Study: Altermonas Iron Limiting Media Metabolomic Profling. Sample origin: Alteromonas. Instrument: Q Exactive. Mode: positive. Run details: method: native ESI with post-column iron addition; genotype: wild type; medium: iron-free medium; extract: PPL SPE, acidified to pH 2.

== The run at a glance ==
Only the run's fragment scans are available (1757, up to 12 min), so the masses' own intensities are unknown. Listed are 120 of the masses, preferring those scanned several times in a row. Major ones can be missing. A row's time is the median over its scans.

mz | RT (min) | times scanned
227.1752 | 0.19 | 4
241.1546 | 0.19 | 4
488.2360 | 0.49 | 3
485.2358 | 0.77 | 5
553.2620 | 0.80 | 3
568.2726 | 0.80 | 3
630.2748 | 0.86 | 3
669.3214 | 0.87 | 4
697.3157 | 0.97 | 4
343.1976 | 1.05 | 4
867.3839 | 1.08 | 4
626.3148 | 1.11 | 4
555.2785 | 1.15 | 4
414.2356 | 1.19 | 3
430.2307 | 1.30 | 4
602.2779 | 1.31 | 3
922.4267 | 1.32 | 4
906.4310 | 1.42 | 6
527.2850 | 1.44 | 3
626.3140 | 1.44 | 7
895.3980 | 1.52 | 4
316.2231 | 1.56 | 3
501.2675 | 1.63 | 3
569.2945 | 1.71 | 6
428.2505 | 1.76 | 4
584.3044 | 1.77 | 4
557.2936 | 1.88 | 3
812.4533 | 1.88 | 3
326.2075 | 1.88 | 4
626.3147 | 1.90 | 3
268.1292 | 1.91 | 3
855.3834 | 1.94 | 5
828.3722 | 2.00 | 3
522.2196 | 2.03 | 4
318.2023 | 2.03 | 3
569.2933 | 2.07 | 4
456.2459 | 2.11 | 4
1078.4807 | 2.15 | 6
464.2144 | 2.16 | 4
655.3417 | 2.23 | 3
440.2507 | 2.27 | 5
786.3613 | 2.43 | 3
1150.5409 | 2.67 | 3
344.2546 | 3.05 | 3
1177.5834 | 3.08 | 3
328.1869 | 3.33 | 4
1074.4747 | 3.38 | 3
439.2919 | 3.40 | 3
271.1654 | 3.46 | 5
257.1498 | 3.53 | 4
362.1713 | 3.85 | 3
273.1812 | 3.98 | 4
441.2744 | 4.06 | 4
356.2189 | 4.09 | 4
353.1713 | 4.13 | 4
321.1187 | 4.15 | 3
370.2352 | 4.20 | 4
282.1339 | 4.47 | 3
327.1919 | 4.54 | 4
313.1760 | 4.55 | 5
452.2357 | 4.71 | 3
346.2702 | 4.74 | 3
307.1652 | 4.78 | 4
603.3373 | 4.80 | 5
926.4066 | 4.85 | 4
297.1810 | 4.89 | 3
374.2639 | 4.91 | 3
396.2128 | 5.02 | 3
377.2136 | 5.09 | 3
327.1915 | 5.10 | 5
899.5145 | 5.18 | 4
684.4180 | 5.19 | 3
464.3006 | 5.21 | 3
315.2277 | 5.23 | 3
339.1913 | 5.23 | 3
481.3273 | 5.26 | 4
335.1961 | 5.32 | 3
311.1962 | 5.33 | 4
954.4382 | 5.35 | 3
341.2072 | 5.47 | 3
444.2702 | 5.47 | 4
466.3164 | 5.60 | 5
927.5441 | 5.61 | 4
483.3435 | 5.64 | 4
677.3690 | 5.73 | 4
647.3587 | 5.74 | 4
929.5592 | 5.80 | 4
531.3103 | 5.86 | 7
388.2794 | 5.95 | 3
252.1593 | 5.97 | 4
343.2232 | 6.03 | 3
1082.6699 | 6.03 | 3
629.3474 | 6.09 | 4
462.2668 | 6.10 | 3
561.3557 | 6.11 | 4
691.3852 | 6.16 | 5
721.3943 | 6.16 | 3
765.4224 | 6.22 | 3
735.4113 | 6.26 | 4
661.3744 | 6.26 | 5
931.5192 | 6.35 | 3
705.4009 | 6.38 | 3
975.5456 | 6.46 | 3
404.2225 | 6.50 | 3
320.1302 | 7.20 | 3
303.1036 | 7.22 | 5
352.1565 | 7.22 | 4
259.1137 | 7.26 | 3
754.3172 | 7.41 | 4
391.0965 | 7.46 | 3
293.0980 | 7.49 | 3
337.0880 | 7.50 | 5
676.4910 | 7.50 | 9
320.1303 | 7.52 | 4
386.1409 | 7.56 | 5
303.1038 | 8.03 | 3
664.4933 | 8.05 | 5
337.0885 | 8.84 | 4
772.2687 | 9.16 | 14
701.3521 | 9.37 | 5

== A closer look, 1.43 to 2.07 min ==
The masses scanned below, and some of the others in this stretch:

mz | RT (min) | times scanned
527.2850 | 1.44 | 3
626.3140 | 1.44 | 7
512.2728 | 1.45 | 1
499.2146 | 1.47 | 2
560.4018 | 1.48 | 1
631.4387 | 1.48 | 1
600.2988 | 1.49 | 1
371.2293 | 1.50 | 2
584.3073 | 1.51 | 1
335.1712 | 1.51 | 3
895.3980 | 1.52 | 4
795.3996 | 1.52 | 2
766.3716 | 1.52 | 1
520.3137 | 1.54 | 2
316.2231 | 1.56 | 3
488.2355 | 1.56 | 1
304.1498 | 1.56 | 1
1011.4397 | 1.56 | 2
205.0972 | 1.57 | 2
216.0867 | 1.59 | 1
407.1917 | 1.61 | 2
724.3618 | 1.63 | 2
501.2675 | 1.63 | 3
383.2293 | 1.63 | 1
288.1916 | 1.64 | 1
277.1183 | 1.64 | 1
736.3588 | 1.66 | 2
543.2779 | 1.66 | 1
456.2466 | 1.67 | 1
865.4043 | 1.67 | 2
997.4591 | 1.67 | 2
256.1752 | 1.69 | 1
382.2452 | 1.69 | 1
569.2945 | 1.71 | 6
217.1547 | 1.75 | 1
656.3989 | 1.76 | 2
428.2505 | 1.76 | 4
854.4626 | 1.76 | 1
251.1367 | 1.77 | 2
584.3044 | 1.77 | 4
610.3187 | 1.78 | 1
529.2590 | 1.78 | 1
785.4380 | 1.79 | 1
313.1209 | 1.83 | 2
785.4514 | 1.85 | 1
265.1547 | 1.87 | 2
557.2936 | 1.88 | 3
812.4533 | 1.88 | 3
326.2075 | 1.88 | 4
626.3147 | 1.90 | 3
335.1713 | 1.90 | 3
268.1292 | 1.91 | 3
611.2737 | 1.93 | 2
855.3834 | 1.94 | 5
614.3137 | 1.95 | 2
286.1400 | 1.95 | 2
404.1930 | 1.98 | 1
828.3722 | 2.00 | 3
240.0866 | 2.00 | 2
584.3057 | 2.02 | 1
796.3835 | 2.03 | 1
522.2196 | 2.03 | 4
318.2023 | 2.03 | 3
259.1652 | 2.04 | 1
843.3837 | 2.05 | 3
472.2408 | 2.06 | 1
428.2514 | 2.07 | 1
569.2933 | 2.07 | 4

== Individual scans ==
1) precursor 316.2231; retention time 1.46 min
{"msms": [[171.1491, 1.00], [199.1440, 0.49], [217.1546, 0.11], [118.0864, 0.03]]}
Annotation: [M+H]+ of C15H29N3O4; a weak lead is CC(C)C(N)C(=O)NC(C(=O)NC(C(=O)O)C(C)C)C(C)C or something close to it. (p = 0.51).
Possible structures for C15H29N3O4 [M+H]+ (probability):
CC(C)C(N)C(=O)NC(C(=O)NC(C(=O)O)C(C)C)C(C)C 0.44
other 0.56
Peak assignments:
217.1546 = C10H21N2O3+ (C5H9NO lost)
199.1440 = C10H19N2O2+ (C5H11NO2 lost)
171.1491 = C9H19N2O+ (C6H11NO3 lost)

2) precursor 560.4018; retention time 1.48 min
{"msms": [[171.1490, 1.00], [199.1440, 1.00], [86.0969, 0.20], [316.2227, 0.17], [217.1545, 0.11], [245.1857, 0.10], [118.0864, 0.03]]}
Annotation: Small ions: 86.0969 C5H12N+. Possible markers: 86.0969 (leucine or isoleucine immonium). No confident formula. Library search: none.

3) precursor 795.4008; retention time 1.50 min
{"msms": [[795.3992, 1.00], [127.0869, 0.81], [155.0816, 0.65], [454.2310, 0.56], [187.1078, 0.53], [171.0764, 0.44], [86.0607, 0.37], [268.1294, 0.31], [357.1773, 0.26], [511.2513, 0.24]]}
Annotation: Best ion formula, uncertain: C34H55N10O12+. (p = 0.59).
Peak assignments:
795.3992 = C34H55N10O12+ precursor
187.1078 = C8H15N2O3+
171.0764 = C7H11N2O3+
155.0816 = C7H11N2O2+
127.0869 = C6H11N2O+
86.0607 = C4H8NO+

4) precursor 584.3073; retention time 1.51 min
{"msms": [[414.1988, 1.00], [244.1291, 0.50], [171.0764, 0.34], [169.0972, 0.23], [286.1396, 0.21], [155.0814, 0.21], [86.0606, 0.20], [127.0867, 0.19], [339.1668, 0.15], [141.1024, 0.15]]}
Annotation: Best ion formula, uncertain: C25H42N7O9+. (p = 0.64).
Peak assignments:
414.1988 = C17H28N5O7+ (C8H14N2O2 lost)
244.1291 = C10H18N3O4+
171.0764 = C7H11N2O3+
169.0972 = C8H13N2O2+
155.0814 = C7H11N2O2+
141.1024 = C7H13N2O+
127.0867 = C6H11N2O+
86.0606 = C4H8NO+

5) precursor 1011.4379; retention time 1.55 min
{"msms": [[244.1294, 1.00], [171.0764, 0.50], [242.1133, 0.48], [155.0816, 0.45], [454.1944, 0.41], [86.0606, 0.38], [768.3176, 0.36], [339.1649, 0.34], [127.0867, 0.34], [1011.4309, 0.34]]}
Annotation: Small ions: 171.0764 C7H11N2O3+, 155.0816 C7H11N2O2+, 127.0867 C6H11N2O+, 86.0606 C4H8NO+. No confident formula. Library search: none.

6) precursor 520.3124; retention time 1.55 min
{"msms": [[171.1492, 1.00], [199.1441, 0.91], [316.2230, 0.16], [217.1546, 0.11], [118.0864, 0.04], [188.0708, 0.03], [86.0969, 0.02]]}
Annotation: No confident formula. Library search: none.

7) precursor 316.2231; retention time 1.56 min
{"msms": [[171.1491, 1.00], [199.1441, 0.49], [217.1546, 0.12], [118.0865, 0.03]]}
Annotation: [M+H]+ of C15H29N3O4; a weak lead is CC(C)C(N)C(=O)NC(C(=O)NC(C(=O)O)C(C)C)C(C)C or something close to it. (p = 0.51).
Possible structures for C15H29N3O4 [M+H]+ (probability):
CC(C)C(N)C(=O)NC(C(=O)NC(C(=O)O)C(C)C)C(C)C 0.44
other 0.56
Peak assignments:
217.1546 = C10H21N2O3+ (C5H9NO lost)
199.1441 = C10H19N2O2+ (C5H11NO2 lost)
171.1491 = C9H19N2O+ (C6H11NO3 lost)

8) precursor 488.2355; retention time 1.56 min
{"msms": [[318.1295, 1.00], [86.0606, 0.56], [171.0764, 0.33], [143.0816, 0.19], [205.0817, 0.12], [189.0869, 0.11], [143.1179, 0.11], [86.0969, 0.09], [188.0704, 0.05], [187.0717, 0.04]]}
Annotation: [M+H]+ of C20H33N5O9; a weak lead is CC(C)CC(NC(=O)CN)C(=O)N1CC(O)CC1C(=O)NCC(=O)NC(CCC(=O)O)C(=O)O or something close to it. (p = 0.52). Class: Carboxylic acids and derivatives.
Possible structures for C20H33N5O9 [M+H]+ (probability):
CC(C)CC(NC(=O)CN)C(=O)N1CC(O)CC1C(=O)NCC(=O)NC(CCC(=O)O)C(=O)O 0.41
CCC(C)C(NC(=O)CN)C(=O)N1CC(O)CC1C(=O)NCC(=O)NC(CCC(=O)O)C(=O)O (in silico) 0.04
other 0.55
Peak assignments:
318.1295 = C12H20N3O7+ (C8H14N2O2 lost)
205.0817 = C7H13N2O5+
189.0869 = C7H13N2O4+
188.0704 = C11H10NO2+
187.0717 = C7H11N2O4+
171.0764 = C7H11N2O3+
143.1179 = C7H15N2O+
143.0816 = C6H11N2O2+
86.0969 = C5H12N+
86.0606 = C4H8NO+

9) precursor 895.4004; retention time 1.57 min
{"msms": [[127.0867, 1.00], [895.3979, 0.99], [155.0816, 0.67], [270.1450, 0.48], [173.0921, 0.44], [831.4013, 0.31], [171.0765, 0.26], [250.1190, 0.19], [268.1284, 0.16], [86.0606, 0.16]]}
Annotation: [M+H]+ of C38H58N10O13S; a weak lead is CSCCC(NC(=O)C1CCCN1C(=O)CNC(=O)C1CC(O)CN1C(=O)C1CCCN1C(=O)CNC(=O)C1CC(O)CN1C(=O)C1CCCN1C(=O)CN)C(=O)NCC(=O)O or something close to it. (p = 0.52).
Peak assignments:
895.3979 = C38H59N10O13S+ precursor
268.1284 = C12H18N3O4+
173.0921 = C7H13N2O3+
171.0765 = C7H11N2O3+
155.0816 = C7H11N2O2+
127.0867 = C6H11N2O+
86.0606 = C4H8NO+

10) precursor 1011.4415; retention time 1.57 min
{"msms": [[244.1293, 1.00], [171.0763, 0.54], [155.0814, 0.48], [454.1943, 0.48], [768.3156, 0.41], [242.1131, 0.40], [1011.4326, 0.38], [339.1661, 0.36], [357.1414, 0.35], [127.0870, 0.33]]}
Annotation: Small ions: 171.0763 C7H11N2O3+, 127.0870 C6H11N2O+. No confident formula. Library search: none.

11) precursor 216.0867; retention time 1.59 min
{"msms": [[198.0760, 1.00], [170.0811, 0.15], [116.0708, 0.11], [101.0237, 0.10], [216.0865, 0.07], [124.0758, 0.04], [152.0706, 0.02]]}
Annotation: Likely Succinyl-L-proline, O=C(O)CCC(=O)N1CCCC1C(=O)O (C9H13NO5, [M+H]+). (p = 0.75). Class: Carboxylic acids and derivatives.
Possible structures for C9H13NO5 [M+H]+ (probability):
Succinyl-L-proline, O=C(O)CCC(=O)N1CCCC1C(=O)O 0.75
other 0.25
Peak assignments:
216.0865 = C9H14NO5+ precursor
198.0760 = C9H12NO4+ (H2O lost)
170.0811 = C8H12NO3+ (CH2O2 lost)
124.0758 = C7H10NO+ (C2H4O4 lost)
116.0708 = C5H10NO2+ (*N1CCCC1C(=O)O)
101.0237 = C4H5O3+ (*C(=O)CCC(=O)O)

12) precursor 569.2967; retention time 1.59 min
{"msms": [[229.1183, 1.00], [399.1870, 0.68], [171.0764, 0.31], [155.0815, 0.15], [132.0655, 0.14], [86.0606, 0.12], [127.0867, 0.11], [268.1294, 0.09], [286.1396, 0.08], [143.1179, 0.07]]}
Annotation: Likely formula C25H40N6O9 ([M+H]+, ion C25H41N6O9+). (p = 0.90).
Possible structures for C25H40N6O9 [M+H]+ (probability):
CC(C)CC(NC(=O)CN)C(=O)N1CC(O)CC1C(=O)NCC(=O)N1CCCC1C(=O)N1CC(O)CC1C(=O)O (in silico) 0.08
CCC(C)C(NC(=O)CN)C(=O)N1CC(O)CC1C(=O)NCC(=O)N1CCCC1C(=O)N1CC(O)CC1C(=O)O (in silico) 0.03
other 0.89
Peak assignments:
399.1870 = C17H27N4O7+ (C8H14N2O2 lost)
286.1396 = C12H20N3O5+
268.1294 = C12H18N3O4+
229.1183 = C10H17N2O4+
171.0764 = C7H11N2O3+
155.0815 = C7H11N2O2+
143.1179 = C7H15N2O+
132.0655 = C5H10NO3+
127.0867 = C6H11N2O+
86.0606 = C4H8NO+

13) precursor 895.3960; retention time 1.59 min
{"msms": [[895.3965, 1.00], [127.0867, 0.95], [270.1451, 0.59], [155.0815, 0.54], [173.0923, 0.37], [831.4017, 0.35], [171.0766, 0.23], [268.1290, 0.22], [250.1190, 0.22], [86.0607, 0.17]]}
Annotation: [M+H]+ of C38H58N10O13S; a weak lead is CSCCC(NC(=O)C1CCCN1C(=O)CNC(=O)C1CC(O)CN1C(=O)C1CCCN1C(=O)CNC(=O)C1CC(O)CN1C(=O)C1CCCN1C(=O)CN)C(=O)NCC(=O)O or something close to it. (p = 0.52).
Peak assignments:
895.3965 = C38H59N10O13S+ precursor
173.0923 = C7H13N2O3+
171.0766 = C7H11N2O3+
155.0815 = C7H11N2O2+
127.0867 = C6H11N2O+
86.0607 = C4H8NO+

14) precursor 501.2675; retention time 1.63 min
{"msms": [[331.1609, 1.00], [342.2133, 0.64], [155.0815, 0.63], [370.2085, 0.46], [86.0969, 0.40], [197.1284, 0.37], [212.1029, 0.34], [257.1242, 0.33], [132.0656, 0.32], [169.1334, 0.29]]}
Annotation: Likely formula C21H36N6O8 ([M+H]+, ion C21H37N6O8+). (p = 0.85). Class: Polypeptides.
Peak assignments:
370.2085 = C16H28N5O5+ (C5H9NO3 lost)
331.1609 = C13H23N4O6+ (C8H14N2O2 lost)
212.1029 = C9H14N3O3+
197.1284 = C10H17N2O2+
169.1334 = C9H17N2O+
155.0815 = C7H11N2O2+
132.0656 = C5H10NO3+
86.0969 = C5H12N+

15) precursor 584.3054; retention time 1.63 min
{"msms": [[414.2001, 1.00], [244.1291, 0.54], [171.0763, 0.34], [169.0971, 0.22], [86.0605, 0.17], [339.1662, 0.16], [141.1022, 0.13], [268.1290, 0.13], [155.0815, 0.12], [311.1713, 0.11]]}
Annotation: Best ion formula, uncertain: C25H42N7O9+. (p = 0.64).
Peak assignments:
268.1290 = C12H18N3O4+
244.1291 = C10H18N3O4+
171.0763 = C7H11N2O3+
169.0971 = C8H13N2O2+
155.0815 = C7H11N2O2+
141.1022 = C7H13N2O+
86.0605 = C4H8NO+

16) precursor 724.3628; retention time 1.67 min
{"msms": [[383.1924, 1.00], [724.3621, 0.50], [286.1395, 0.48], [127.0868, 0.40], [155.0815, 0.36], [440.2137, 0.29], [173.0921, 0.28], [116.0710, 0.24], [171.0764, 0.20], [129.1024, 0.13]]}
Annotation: Best ion formula, uncertain: C31H50N9O11+. (p = 0.51).
Peak assignments:
724.3621 = C31H50N9O11+ precursor
286.1395 = C12H20N3O5+
173.0921 = C7H13N2O3+
171.0764 = C7H11N2O3+
155.0815 = C7H11N2O2+
129.1024 = C6H13N2O+
127.0868 = C6H11N2O+
116.0710 = C5H10NO2+

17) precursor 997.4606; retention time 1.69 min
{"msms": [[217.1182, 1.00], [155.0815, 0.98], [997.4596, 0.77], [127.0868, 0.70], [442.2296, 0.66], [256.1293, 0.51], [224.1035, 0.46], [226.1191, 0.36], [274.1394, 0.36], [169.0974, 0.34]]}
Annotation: Small ions: 169.0974 C8H13N2O2+, 127.0868 C6H11N2O+. No confident formula. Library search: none.

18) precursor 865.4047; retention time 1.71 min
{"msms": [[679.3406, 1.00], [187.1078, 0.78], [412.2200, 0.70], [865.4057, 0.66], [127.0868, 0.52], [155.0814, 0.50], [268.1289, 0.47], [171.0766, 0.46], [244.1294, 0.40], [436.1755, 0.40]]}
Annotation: Small ions: 171.0766 C7H11N2O3+, 127.0868 C6H11N2O+. No confident formula. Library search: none.

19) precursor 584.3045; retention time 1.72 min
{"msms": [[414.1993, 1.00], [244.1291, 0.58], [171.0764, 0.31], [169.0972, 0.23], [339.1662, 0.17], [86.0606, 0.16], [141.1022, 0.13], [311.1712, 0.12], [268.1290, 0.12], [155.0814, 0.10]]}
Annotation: Best ion formula, uncertain: C25H42N7O9+. (p = 0.64).
Peak assignments:
414.1993 = C17H28N5O7+ (C8H14N2O2 lost)
268.1290 = C12H18N3O4+
244.1291 = C10H18N3O4+
171.0764 = C7H11N2O3+
169.0972 = C8H13N2O2+
155.0814 = C7H11N2O2+
141.1022 = C7H13N2O+
86.0606 = C4H8NO+

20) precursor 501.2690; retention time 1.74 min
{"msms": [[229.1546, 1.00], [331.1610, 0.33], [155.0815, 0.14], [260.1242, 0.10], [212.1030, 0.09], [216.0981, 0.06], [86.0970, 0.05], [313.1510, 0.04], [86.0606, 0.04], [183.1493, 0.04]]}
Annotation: Likely formula C21H36N6O8 ([M+H]+, ion C21H37N6O8+). This scan alone may not settle the call. (p = 0.80).
Peak assignments:
331.1610 = C13H23N4O6+ (C8H14N2O2 lost)
313.1510 = C13H21N4O5+ (C8H16N2O3 lost)
260.1242 = C10H18N3O5+
229.1546 = C11H21N2O3+
216.0981 = C8H14N3O4+
212.1030 = C9H14N3O3+
155.0815 = C7H11N2O2+
86.0970 = C5H12N+
86.0606 = C4H8NO+

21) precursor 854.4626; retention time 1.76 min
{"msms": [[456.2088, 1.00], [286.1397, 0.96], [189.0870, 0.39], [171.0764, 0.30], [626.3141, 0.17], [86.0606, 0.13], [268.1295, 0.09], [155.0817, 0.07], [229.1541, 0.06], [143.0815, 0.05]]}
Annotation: Small ions: 171.0764 C7H11N2O3+, 155.0817 C7H11N2O2+, 143.0815 C6H11N2O2+, 86.0606 C4H8NO+. No confident formula. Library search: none.

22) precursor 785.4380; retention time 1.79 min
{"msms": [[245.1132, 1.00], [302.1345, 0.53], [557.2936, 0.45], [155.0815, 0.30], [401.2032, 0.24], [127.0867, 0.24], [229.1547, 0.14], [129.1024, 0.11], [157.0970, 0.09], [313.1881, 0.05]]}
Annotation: Small ions: 129.1024 C6H13N2O+, 127.0867 C6H11N2O+. No confident formula. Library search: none.

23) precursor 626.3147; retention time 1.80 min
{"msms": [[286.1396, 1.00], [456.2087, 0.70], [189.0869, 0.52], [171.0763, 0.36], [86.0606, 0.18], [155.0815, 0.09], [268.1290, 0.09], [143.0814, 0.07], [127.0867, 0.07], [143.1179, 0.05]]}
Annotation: Likely formula C27H43N7O10 ([M+H]+, ion C27H44N7O10+). (p = 0.86).
Peak assignments:
456.2087 = C19H30N5O8+ (C8H14N2O2 lost)
286.1396 = C12H20N3O5+
268.1290 = C12H18N3O4+
189.0869 = C7H13N2O4+
171.0763 = C7H11N2O3+
155.0815 = C7H11N2O2+
143.1179 = C7H15N2O+
143.0814 = C6H11N2O2+
127.0867 = C6H11N2O+
86.0606 = C4H8NO+

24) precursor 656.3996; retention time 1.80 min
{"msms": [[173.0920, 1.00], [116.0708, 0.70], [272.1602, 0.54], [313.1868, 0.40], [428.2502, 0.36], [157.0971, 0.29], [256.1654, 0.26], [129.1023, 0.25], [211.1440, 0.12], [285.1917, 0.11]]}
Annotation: Small ions: 173.0920 C7H13N2O3+, 129.1023 C6H13N2O+, 116.0708 C5H10NO2+. No confident formula. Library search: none.

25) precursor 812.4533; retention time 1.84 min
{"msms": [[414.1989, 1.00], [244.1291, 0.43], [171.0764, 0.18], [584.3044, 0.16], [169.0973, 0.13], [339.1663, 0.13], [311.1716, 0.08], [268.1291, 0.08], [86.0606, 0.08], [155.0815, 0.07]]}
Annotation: Best ion formula, uncertain: C48H58N7O5+. (p = 0.51).
Peak assignments:
584.3044 = C37H38N5O2+
339.1663 = C15H23N4O5+
311.1716 = C14H23N4O4+
268.1291 = C12H18N3O4+
244.1291 = C10H18N3O4+
171.0764 = C7H11N2O3+
169.0973 = C8H13N2O2+
155.0815 = C7H11N2O2+
86.0606 = C4H8NO+

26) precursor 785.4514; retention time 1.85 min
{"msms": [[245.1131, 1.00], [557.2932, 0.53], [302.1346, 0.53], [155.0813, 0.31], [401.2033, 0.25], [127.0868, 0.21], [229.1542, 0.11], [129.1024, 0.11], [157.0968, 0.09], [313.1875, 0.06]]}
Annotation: Small ions: 129.1024 C6H13N2O+, 127.0868 C6H11N2O+. No confident formula. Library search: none.

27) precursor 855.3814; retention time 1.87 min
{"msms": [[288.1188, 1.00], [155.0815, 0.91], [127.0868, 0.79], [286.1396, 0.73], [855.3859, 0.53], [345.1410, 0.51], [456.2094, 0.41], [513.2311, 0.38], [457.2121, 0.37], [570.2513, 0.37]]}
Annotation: Small ions: 127.0868 C6H11N2O+. No confident formula. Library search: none.

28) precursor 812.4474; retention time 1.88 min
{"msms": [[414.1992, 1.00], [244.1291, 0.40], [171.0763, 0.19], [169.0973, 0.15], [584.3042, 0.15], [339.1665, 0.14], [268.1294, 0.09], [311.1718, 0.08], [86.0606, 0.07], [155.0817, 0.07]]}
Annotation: Best ion formula, uncertain: C48H58N7O5+. (p = 0.51).
Peak assignments:
584.3042 = C37H38N5O2+
339.1665 = C15H23N4O5+
311.1718 = C14H23N4O4+
244.1291 = C10H18N3O4+
171.0763 = C7H11N2O3+
169.0973 = C8H13N2O2+
155.0817 = C7H11N2O2+
86.0606 = C4H8NO+

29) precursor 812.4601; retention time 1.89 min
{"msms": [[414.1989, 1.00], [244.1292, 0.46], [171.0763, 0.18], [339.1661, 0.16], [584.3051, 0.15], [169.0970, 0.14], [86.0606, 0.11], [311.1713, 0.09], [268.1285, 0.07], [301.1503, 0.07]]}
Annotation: Small ions: 171.0763 C7H11N2O3+, 86.0606 C4H8NO+. No confident formula. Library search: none.

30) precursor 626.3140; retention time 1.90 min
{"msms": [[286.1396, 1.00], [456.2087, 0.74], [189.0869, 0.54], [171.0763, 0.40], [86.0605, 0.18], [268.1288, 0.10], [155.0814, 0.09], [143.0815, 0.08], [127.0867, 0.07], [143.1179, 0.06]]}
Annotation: Likely formula C27H43N7O10 ([M+H]+, ion C27H44N7O10+). (p = 0.86).
Peak assignments:
456.2087 = C19H30N5O8+ (C8H14N2O2 lost)
286.1396 = C12H20N3O5+
268.1288 = C12H18N3O4+
189.0869 = C7H13N2O4+
171.0763 = C7H11N2O3+
155.0814 = C7H11N2O2+
143.1179 = C7H15N2O+
143.0815 = C6H11N2O2+
127.0867 = C6H11N2O+
86.0605 = C4H8NO+

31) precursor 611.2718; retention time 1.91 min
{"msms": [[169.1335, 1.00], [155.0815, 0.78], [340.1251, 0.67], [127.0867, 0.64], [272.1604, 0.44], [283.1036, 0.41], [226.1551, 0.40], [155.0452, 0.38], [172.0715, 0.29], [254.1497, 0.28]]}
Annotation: Small ions: 172.0715 C6H10N3O3+, 155.0452 C6H7N2O3+, 127.0867 C6H11N2O+. No confident formula. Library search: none.

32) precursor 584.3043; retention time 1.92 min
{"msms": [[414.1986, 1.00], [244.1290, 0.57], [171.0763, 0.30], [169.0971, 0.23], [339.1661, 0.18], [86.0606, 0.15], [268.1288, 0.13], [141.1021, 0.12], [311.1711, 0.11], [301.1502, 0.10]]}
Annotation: Best ion formula, uncertain: C25H42N7O9+. (p = 0.64).
Peak assignments:
414.1986 = C17H28N5O7+ (C8H14N2O2 lost)
268.1288 = C12H18N3O4+
244.1290 = C10H18N3O4+
171.0763 = C7H11N2O3+
169.0971 = C8H13N2O2+
141.1021 = C7H13N2O+
86.0606 = C4H8NO+

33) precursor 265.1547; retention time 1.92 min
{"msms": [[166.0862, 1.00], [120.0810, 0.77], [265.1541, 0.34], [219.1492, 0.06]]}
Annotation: [M+H]+ of C14H20N2O3; a weak lead is 2-(5-aminopentanoylamino)-3-phenylpropanoic acid, NCCCCC(=O)NC(Cc1ccccc1)C(=O)O or something close to it. (p = 0.51). Class: Carboxylic acids and derivatives.
Possible structures for C14H20N2O3 [M+H]+ (probability):
2-(5-aminopentanoylamino)-3-phenylpropanoic acid, NCCCCC(=O)NC(Cc1ccccc1)C(=O)O 0.17
2-(4-aminopentanoylamino)-3-phenylpropanoic acid, CC(N)CCC(=O)NC(Cc1ccccc1)C(=O)O 0.11
2-[(4-amino-2-methylbutanoyl)amino]-3-phenylpropanoic acid, CC(CCN)C(=O)NC(Cc1ccccc1)C(=O)O 0.04
other 0.68
Peak assignments:
265.1541 = C14H21N2O3+ precursor
219.1492 = C13H19N2O+ (CH2O2 lost)
166.0862 = C9H12NO2+ (C5H9NO lost)
120.0810 = C8H10N+ (C6H11NO3 lost)

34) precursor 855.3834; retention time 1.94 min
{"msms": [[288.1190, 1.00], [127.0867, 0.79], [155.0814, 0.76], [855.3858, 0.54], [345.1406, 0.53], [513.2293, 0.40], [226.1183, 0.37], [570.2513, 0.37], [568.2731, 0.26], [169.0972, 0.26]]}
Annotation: Small ions: 127.0867 C6H11N2O+. No confident formula. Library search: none.

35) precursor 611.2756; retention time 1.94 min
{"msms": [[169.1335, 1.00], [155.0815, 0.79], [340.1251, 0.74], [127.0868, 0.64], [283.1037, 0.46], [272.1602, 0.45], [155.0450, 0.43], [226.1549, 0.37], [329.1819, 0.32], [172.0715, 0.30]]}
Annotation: Likely formula C25H38N8O10 ([M+H]+, ion C25H39N8O10+). (p = 0.80).
Peak assignments:
272.1602 = C12H22N3O4+
226.1549 = C11H20N3O2+
172.0715 = C6H10N3O3+
169.1335 = C9H17N2O+
155.0815 = C7H11N2O2+
155.0450 = C6H7N2O3+
127.0868 = C6H11N2O+

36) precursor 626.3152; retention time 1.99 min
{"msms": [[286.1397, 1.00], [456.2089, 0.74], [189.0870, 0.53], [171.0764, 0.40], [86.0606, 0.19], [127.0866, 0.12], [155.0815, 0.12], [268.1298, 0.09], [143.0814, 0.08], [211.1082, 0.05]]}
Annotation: Likely formula C27H43N7O10 ([M+H]+, ion C27H44N7O10+). (p = 0.86).
Peak assignments:
456.2089 = C19H30N5O8+ (C8H14N2O2 lost)
211.1082 = C10H15N2O3+
189.0870 = C7H13N2O4+
171.0764 = C7H11N2O3+
155.0815 = C7H11N2O2+
143.0814 = C6H11N2O2+
127.0866 = C6H11N2O+
86.0606 = C4H8NO+

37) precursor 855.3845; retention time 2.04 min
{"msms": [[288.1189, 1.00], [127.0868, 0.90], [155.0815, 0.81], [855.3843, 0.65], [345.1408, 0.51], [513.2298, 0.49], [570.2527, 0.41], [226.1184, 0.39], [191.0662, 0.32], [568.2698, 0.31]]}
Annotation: Small ions: 127.0868 C6H11N2O+. No confident formula. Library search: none.

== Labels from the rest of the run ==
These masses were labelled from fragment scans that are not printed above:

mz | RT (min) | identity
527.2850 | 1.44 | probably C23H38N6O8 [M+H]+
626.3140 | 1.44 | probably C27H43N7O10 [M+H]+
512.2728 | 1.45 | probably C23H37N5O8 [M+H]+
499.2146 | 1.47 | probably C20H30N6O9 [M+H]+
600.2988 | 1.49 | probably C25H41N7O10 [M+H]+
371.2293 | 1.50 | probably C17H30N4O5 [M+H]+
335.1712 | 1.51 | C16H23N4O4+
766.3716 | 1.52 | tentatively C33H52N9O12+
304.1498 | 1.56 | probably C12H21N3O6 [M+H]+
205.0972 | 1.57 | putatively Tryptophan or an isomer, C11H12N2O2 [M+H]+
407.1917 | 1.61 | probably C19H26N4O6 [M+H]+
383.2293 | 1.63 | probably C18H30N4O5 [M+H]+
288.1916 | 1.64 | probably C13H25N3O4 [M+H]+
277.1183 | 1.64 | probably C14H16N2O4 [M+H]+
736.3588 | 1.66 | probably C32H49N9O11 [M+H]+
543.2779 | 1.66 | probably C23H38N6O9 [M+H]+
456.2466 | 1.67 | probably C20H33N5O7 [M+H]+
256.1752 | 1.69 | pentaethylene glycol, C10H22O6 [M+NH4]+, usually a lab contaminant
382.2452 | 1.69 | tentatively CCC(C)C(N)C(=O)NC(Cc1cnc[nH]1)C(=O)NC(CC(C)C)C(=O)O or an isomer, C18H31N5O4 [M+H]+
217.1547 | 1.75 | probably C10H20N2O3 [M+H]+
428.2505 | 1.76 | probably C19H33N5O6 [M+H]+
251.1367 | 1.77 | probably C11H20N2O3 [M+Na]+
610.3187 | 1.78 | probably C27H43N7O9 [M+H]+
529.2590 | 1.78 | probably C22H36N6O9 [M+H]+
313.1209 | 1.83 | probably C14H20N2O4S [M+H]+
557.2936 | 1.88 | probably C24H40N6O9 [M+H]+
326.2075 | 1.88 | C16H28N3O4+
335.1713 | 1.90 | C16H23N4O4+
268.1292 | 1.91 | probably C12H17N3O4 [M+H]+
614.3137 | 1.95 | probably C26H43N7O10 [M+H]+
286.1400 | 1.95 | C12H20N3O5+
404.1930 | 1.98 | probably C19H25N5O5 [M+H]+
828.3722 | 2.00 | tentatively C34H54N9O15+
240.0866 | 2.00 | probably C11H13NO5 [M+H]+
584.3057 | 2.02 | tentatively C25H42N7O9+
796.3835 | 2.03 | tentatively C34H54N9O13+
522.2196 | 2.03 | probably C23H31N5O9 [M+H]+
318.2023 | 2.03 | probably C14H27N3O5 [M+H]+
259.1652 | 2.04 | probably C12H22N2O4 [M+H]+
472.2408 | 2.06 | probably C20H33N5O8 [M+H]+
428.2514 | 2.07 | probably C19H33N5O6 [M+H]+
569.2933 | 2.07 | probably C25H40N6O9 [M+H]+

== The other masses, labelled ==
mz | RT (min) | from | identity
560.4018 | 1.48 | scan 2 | unassigned
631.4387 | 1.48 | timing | probably [2M+H]+ of the molecule that gives 316.2231 (tentatively CC(C)C(N)C(=O)NC(C(=O)NC(C(=O)O)C(C)C)C(C)C or an isomer)
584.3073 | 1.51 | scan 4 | tentatively C25H42N7O9+
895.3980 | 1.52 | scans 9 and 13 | tentatively CSCCC(NC(=O)C1CCCN1C(=O)CNC(=O)C1CC(O)CN1C(=O)C1CCCN1C(=O)CNC(=O)C1CC(O)CN1C(=O)C1CCCN1C(=O)CN)C(=O)NCC(=O)O or an isomer, C38H58N10O13S [M+H]+
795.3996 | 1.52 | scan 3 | tentatively C34H55N10O12+
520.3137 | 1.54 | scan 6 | unassigned
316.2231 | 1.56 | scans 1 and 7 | tentatively CC(C)C(N)C(=O)NC(C(=O)NC(C(=O)O)C(C)C)C(C)C or an isomer, C15H29N3O4 [M+H]+
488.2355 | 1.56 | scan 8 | tentatively CC(C)CC(NC(=O)CN)C(=O)N1CC(O)CC1C(=O)NCC(=O)NC(CCC(=O)O)C(=O)O or an isomer, C20H33N5O9 [M+H]+
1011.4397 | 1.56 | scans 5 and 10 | unassigned
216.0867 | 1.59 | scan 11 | likely Succinyl-L-proline, C9H13NO5 [M+H]+
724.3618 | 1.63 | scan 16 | tentatively C31H50N9O11+
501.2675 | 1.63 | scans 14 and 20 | probably C21H36N6O8 [M+H]+
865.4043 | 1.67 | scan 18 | unassigned
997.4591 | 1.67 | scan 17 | unassigned
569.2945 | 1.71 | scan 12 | probably C25H40N6O9 [M+H]+
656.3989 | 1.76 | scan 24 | unassigned
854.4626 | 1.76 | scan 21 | unassigned
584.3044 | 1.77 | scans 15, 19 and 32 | tentatively C25H42N7O9+
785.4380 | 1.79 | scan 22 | unassigned
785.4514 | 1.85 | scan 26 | unassigned
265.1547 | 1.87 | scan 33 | tentatively 2-(5-aminopentanoylamino)-3-phenylpropanoic acid or an isomer, C14H20N2O3 [M+H]+
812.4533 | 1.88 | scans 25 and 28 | tentatively C48H58N7O5+
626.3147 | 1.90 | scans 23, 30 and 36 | probably C27H43N7O10 [M+H]+
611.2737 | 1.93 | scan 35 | probably C25H38N8O10 [M+H]+
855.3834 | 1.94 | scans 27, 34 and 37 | unassigned
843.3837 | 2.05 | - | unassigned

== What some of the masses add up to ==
- At 1.56 min, 2 masses probably come from one molecule, tentatively CC(C)C(N)C(=O)NC(C(=O)NC(C(=O)O)C(C)C)C(C)C or an isomer (C15H29N3O4): 316.2231 [M+H]+ and 631.4387 [2M+H]+.